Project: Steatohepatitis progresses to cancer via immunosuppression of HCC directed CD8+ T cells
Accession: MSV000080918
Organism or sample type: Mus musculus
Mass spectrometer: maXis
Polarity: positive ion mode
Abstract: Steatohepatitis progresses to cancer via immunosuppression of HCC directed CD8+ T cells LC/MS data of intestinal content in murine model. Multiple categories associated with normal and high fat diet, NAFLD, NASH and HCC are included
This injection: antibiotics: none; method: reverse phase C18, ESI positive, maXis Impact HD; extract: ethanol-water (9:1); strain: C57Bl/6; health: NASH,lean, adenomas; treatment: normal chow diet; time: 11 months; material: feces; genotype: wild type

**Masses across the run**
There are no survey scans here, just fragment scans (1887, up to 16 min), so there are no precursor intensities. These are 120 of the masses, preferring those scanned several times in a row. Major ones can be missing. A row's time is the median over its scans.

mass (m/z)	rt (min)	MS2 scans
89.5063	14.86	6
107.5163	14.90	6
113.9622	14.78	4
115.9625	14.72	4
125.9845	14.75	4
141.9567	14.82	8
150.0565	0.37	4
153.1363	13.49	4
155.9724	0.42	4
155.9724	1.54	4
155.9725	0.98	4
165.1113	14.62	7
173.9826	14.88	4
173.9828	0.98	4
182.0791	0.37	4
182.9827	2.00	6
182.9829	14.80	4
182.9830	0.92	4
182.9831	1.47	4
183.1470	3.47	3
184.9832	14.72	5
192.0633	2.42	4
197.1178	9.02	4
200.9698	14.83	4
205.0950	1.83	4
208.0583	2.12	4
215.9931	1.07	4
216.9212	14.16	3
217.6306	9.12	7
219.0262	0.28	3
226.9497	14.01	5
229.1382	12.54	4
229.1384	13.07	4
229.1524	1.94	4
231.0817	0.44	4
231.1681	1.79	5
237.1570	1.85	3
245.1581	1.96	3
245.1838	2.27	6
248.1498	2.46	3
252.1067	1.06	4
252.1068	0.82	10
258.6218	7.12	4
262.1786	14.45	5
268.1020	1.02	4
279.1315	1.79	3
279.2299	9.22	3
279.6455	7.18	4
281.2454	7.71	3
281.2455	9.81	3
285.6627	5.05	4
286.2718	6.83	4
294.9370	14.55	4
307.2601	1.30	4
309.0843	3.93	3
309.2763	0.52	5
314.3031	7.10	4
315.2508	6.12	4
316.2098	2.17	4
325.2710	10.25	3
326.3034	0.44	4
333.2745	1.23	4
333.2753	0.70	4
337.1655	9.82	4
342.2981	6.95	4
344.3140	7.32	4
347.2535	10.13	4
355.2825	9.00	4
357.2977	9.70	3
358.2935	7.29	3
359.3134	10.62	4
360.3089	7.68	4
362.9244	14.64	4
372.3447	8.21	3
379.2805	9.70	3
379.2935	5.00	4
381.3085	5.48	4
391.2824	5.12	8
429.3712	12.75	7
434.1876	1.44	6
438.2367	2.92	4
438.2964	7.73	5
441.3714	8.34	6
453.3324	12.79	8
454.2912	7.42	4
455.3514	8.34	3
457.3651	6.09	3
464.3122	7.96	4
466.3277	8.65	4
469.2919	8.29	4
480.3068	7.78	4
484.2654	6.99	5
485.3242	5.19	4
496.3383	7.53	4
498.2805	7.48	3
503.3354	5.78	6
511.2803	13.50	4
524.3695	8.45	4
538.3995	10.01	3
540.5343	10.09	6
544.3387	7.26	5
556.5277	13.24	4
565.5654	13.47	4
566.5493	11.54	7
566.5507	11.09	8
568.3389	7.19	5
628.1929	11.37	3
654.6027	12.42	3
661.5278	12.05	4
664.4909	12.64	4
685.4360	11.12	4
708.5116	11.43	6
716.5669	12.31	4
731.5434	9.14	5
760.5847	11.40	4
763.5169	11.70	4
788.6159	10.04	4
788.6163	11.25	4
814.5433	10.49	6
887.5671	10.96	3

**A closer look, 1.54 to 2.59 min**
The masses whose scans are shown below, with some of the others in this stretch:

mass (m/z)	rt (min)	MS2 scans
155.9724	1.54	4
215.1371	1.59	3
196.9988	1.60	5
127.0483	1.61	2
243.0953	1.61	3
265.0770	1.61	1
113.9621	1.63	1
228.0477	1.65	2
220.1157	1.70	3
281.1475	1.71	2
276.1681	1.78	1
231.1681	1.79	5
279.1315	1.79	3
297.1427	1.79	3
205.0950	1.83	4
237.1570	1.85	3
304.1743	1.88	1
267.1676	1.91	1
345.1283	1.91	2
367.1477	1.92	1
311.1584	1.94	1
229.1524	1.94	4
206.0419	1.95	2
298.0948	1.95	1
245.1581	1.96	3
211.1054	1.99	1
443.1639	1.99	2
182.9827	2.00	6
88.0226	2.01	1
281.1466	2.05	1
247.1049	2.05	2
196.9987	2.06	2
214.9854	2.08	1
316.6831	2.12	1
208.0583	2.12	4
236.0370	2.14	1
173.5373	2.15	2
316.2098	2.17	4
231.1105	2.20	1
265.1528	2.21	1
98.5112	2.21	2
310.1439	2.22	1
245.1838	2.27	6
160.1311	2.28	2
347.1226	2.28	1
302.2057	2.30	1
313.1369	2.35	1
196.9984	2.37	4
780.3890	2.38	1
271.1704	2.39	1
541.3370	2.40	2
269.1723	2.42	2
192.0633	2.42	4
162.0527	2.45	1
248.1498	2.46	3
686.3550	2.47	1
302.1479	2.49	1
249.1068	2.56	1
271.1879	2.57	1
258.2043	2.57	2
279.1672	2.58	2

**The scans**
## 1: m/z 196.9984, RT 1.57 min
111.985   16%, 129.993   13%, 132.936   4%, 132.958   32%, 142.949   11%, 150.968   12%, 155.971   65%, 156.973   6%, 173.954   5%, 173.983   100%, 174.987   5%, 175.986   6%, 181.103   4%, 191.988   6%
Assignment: Likely inorganic or metal-containing ion. Estimated probability 0.80.

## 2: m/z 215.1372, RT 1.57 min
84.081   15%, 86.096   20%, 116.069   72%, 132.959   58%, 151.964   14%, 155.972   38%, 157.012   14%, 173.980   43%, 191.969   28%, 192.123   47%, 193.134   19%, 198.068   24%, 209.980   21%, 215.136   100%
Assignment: Losses from the precursor: C5H7NO3 to 86.096. Small ions: 116.069 C5H10NO2+, 86.096 C5H12N+, 84.081 C5H10N+.

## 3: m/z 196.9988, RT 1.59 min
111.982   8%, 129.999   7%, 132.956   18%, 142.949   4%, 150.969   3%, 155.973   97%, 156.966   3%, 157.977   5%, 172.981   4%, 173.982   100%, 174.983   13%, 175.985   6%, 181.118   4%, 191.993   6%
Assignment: Likely inorganic or metal-containing ion. Estimated probability 0.80.

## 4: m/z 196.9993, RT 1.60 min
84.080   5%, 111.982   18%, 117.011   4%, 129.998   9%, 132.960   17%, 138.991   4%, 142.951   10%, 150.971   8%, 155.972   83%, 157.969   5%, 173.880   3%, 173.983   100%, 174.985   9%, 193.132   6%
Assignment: Likely inorganic or metal-containing ion. Estimated probability 0.80.

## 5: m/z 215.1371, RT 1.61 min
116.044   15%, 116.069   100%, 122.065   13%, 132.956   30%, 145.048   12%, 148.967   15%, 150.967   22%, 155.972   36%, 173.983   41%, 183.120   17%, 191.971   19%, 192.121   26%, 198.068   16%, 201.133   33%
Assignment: The ion is C10H19N2O3+. This scan alone may not settle the call. Some main peaks are unassigned, so the spectrum may be mixed.

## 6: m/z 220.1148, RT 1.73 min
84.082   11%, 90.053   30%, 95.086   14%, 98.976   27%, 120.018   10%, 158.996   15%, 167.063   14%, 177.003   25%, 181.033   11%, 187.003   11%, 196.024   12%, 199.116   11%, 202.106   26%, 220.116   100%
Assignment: Small ions: 84.082 C5H10N+.

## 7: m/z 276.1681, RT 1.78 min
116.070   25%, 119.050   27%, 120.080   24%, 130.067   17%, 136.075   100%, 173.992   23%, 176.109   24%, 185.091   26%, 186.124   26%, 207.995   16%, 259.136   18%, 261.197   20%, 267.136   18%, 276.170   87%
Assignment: The ion is C15H22N3O2+. This scan alone may not settle the call.

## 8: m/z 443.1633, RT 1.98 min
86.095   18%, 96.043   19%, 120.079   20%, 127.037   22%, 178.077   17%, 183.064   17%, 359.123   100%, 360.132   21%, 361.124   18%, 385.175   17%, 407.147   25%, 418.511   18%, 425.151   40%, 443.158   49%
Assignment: Losses from the precursor: H2O to 425.151. Small ions: 86.095 C5H12N+.

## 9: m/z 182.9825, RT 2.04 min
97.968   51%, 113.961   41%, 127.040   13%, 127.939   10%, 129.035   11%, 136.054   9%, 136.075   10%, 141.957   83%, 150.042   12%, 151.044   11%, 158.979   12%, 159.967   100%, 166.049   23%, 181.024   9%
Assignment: Likely inorganic or metal-containing ion. Estimated probability 0.80.

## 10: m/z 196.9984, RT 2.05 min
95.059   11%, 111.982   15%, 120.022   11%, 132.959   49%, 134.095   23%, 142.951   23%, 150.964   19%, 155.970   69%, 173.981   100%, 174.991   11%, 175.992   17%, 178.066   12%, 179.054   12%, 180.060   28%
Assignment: Likely inorganic or metal-containing ion. This scan alone may not settle the call. Estimated probability 0.78.

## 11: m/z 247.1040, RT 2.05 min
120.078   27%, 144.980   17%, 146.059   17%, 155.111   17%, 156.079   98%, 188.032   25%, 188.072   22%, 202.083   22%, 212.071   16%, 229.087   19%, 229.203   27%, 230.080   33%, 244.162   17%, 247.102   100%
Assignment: Losses from the precursor: CH3NO to 202.083, C3H9N to 188.032.

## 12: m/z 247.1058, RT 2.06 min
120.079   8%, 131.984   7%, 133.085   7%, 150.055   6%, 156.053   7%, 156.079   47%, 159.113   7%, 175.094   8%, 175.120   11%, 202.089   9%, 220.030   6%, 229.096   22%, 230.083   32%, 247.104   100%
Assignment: Losses from the precursor: H2O to 229.096. Formula candidates: C13H15N2O3+, score 0.86. Top candidate: [M+H]+ of C13H14N2O3. If C13H15N2O3+: assigned ions: 230.083 C13H12NO3+, 229.096 C13H13N2O2+, 150.055 C8H8NO2+.

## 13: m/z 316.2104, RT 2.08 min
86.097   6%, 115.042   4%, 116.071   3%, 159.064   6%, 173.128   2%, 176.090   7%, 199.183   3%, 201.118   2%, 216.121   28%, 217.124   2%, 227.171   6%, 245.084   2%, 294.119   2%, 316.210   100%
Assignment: Tentatively COC(=O)CCC(=O)OCCN1C(C)(C)CC(O)CC1(C)C (C16H29NO5, [M+H]+). Estimated probability 0.68.
Peak formulas, by exact mass: 316.210 precursor; 216.121 C10H18NO4+ loss of C6H12O; 176.090 C7H14NO4+ loss of C9H16O; 159.064 C7H11O4+ loss of C9H19NO; 116.071 C5H10NO2+; 86.097 C5H12N+
Possible structures for C16H29NO5 [M+H]+ (probability): 0.68 COC(=O)CCC(=O)OCCN1C(C)(C)CC(O)CC1(C)C; 0.32 not listed

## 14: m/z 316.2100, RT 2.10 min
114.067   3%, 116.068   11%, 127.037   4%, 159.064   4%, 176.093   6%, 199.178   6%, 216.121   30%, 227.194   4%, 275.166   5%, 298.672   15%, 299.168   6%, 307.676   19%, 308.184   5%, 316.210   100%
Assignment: Best ion formula, uncertain: C16H30NO5+. This scan alone may not settle the call.

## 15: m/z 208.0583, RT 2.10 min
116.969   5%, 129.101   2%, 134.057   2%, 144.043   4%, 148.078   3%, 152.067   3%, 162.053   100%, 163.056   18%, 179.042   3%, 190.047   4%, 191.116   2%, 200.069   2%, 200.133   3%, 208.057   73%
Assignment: Losses from the precursor: CH2O2 to 162.053. Formula candidates: C10H10NO4+, score 0.73. Top candidate: [M+H]+ of C10H9NO4.

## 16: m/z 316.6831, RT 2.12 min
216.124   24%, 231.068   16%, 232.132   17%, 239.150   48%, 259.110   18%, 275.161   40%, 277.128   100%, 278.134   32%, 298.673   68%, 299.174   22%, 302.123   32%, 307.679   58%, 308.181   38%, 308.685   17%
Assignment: Losses from the precursor: H2O to 298.673.

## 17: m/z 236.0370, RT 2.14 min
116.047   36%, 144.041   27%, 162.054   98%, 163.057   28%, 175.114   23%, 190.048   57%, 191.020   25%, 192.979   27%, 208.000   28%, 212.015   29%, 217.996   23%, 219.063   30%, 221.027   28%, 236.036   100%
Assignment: Formula candidates: C11H10NO3S+, score 0.11.

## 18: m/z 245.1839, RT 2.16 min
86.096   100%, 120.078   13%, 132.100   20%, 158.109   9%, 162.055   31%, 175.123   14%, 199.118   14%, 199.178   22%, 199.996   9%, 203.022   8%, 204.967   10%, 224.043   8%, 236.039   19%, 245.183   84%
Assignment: Losses from the precursor: CH2O2 to 199.178. Small ions: 86.096 C5H12N+.

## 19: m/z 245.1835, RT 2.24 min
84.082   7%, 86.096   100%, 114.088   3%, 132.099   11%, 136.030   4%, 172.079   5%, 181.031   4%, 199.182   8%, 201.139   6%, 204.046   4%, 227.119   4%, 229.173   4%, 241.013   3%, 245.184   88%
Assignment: Best ion formula, uncertain: C12H25N2O3+. Estimated probability 0.66. Class: Carboxylic acids and derivatives.
Peak formulas, by exact mass: 245.184 precursor; 199.182 C11H23N2O+ loss of CH2O2; 86.096 C5H12N+ loss of C7H13NO3; 84.082 C5H10N+ loss of C7H15NO3
Possible structures for C12H24N2O3 [M+H]+ (probability): 0.21 Leucylleucine, CC(C)CC(N)C(=O)NC(CC(C)C)C(=O)O; 0.04 H-Leu-Ile-OH, CCC(C)C(NC(=O)C(N)CC(C)C)C(=O)O; 0.75 not listed

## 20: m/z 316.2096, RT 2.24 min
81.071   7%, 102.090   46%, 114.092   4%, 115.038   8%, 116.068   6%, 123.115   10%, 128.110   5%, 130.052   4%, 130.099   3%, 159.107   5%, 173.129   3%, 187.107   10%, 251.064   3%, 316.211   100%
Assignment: C16H30NO5+; most likely C16H29NO5 as [M+H]+. No structure assigned. This scan alone may not settle the call. Estimated probability 0.83.
Peak formulas, by exact mass: 316.211 precursor; 115.038 C5H7O3+; 114.092 C6H12NO+; 102.090 C5H12NO+; 81.071 C6H9+
Possible structures for C16H29NO5 [M+H]+ (probability): 0.09 COC(=O)CCC(=O)OCCN1C(C)(C)CC(O)CC1(C)C; 0.03 CC1(C)CC(OC(=O)CCCC(=O)O)CC(C)(C)N1CCO (in silico); 0.88 not listed

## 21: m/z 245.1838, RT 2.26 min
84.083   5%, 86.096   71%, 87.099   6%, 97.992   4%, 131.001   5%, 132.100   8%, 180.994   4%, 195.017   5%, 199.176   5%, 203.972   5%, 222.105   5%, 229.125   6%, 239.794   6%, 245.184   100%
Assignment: C12H25N2O3+; most likely C12H24N2O3 as [M+H]+. No structure assigned. Estimated probability 0.88. Class: Carboxylic acids and derivatives. This scan alone may not settle the call.
Peak formulas, by exact mass: 245.184 precursor; 86.096 C5H12N+ loss of C7H13NO3
Possible structures for C12H24N2O3 [M+H]+ (probability): 0.18 Leucylleucine, CC(C)CC(N)C(=O)NC(CC(C)C)C(=O)O; 0.10 H-Leu-Ile-OH, CCC(C)C(NC(=O)C(N)CC(C)C)C(=O)O; 0.06 H-Ile-Leu-OH, CCC(C)C(N)C(=O)NC(CC(C)C)C(=O)O; 0.03 2-(2-aminohexanoylamino)-4-methylpentanoic acid, CCCCC(N)C(=O)NC(CC(C)C)C(=O)O; 0.63 not listed

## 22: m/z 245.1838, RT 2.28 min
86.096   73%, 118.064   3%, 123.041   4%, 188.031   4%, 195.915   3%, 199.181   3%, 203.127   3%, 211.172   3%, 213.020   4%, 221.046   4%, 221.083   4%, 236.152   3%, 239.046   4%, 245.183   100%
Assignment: Best ion formula, uncertain: C12H25N2O3+. Estimated probability 0.66. Class: Carboxylic acids and derivatives.
Peak formulas, by exact mass: 245.183 precursor; 199.181 C11H23N2O+ loss of CH2O2; 118.064 C8H8N+; 86.096 C5H12N+ loss of C7H13NO3
Possible structures for C12H24N2O3 [M+H]+ (probability): 0.11 Leucylleucine, CC(C)CC(N)C(=O)NC(CC(C)C)C(=O)O; 0.07 H-Leu-Ile-OH, CCC(C)C(NC(=O)C(N)CC(C)C)C(=O)O; 0.05 2-(2-aminohexanoylamino)-4-methylpentanoic acid, CCCCC(N)C(=O)NC(CC(C)C)C(=O)O; 0.77 not listed

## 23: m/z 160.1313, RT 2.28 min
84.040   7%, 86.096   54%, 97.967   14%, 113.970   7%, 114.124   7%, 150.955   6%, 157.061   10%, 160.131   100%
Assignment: Best ion formula, uncertain: C8H18NO2+. This scan alone may not settle the call. Estimated probability 0.90.
Peak formulas, by exact mass: 160.131 precursor; 86.096 C5H12N+ loss of C3H6O2

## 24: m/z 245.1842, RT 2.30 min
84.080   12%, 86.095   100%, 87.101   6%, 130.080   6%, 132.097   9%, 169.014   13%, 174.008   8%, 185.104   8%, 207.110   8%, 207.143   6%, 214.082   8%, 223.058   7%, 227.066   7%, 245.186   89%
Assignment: C12H25N2O3+; most likely C12H24N2O3 as [M+H]+. No structure assigned. Estimated probability 0.71. Class: Carboxylic acids and derivatives.
Peak formulas, by exact mass: 245.186 precursor; 86.095 C5H12N+ loss of C7H13NO3; 84.080 C5H10N+ loss of C7H15NO3
Possible structures for C12H24N2O3 [M+H]+ (probability): 0.07 Leucylleucine, CC(C)CC(N)C(=O)NC(CC(C)C)C(=O)O; 0.03 2-[[(2S)-2-amino-4-methylpentanoyl]amino]hexanoic acid, CCCCC(NC(=O)C(N)CC(C)C)C(=O)O; 0.90 not listed

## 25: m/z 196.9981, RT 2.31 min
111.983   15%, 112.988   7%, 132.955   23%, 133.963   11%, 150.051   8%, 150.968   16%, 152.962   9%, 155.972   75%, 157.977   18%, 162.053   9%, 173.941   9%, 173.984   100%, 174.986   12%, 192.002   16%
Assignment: Likely inorganic or metal-containing ion. This scan alone may not settle the call. Estimated probability 0.61.

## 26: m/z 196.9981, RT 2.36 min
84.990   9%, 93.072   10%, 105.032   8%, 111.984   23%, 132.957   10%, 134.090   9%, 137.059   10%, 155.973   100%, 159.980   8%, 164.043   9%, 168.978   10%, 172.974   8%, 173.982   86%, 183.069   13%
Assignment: Likely inorganic or metal-containing ion. This scan alone may not settle the call. Estimated probability 0.58.

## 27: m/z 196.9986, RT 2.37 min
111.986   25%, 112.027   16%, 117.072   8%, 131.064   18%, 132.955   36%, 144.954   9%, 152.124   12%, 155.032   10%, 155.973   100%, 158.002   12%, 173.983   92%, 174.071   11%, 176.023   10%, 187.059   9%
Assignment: Likely inorganic or metal-containing ion. Estimated probability 0.80.

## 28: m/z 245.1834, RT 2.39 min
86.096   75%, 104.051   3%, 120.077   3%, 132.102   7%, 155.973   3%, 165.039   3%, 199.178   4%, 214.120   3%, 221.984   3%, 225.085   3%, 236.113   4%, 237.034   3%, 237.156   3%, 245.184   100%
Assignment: C12H25N2O3+; most likely C12H24N2O3 as [M+H]+. No structure assigned. Estimated probability 0.92. Class: Carboxylic acids and derivatives. This scan alone may not settle the call.
Peak formulas, by exact mass: 245.184 precursor; 199.178 C11H23N2O+ loss of CH2O2; 132.102 C6H14NO2+ loss of C6H11NO; 86.096 C5H12N+ loss of C7H13NO3

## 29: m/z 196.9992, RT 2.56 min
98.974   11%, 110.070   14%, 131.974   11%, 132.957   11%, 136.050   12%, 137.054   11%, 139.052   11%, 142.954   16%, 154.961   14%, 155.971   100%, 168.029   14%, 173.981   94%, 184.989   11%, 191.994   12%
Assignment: Likely inorganic or metal-containing ion. This scan alone may not settle the call. Estimated probability 0.76.

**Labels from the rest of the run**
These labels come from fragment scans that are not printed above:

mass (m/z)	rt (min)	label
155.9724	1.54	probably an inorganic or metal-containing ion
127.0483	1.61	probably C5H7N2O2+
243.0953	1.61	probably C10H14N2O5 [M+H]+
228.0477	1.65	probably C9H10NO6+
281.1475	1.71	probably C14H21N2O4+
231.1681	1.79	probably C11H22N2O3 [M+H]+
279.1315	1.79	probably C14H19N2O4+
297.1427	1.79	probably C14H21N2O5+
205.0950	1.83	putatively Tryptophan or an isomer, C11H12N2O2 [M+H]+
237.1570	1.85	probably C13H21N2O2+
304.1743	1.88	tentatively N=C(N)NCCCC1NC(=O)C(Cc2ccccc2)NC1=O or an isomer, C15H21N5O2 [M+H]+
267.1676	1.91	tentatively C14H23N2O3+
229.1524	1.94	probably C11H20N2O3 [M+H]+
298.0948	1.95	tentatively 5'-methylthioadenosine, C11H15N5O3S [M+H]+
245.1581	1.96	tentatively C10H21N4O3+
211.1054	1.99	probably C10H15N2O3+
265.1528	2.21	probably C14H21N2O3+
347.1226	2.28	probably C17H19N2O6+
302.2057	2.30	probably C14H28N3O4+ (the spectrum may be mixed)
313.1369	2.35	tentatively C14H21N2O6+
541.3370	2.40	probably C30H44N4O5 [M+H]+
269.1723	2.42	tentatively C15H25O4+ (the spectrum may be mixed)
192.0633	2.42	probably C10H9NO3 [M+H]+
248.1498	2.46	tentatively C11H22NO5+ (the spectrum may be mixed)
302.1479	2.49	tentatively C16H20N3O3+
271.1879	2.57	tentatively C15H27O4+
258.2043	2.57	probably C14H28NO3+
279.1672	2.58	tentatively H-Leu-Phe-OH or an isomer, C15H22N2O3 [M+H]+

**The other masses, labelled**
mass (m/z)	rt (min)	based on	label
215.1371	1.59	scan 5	probably C10H19N2O3+ (the spectrum may be mixed)
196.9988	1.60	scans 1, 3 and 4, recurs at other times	probably an inorganic or metal-containing ion (perhaps background, or a peak's tail)
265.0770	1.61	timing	probably [M+Na]+ of the molecule that gives 243.0953 (C10H14N2O5)
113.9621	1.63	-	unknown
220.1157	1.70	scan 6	unknown
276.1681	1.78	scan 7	probably C15H22N3O2+
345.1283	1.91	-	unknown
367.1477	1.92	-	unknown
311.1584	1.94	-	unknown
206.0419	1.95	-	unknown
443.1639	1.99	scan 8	unknown
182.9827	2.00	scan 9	probably an inorganic or metal-containing ion
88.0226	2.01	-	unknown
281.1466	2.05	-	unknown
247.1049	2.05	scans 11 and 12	unknown
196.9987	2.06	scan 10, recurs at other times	probably an inorganic or metal-containing ion (perhaps background, or a peak's tail)
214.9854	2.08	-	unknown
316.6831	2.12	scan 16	unknown
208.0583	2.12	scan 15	unknown
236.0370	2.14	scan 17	unknown
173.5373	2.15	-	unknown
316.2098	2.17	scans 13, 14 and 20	tentatively COC(=O)CCC(=O)OCCN1C(C)(C)CC(O)CC1(C)C, C16H29NO5 [M+H]+, usually a lab contaminant
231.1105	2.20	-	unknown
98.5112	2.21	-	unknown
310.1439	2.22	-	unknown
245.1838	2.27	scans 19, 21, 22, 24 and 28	probably C12H24N2O3 [M+H]+
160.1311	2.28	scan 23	tentatively C8H18NO2+
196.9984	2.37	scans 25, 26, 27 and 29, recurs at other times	probably an inorganic or metal-containing ion (perhaps background, or a peak's tail)
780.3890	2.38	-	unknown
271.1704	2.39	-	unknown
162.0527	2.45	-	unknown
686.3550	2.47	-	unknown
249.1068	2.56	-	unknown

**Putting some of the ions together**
- At 1.61 min, 2 masses probably come from one molecule, C10H14N2O5: 243.0953 [M+H]+ and 265.0770 [M+Na]+.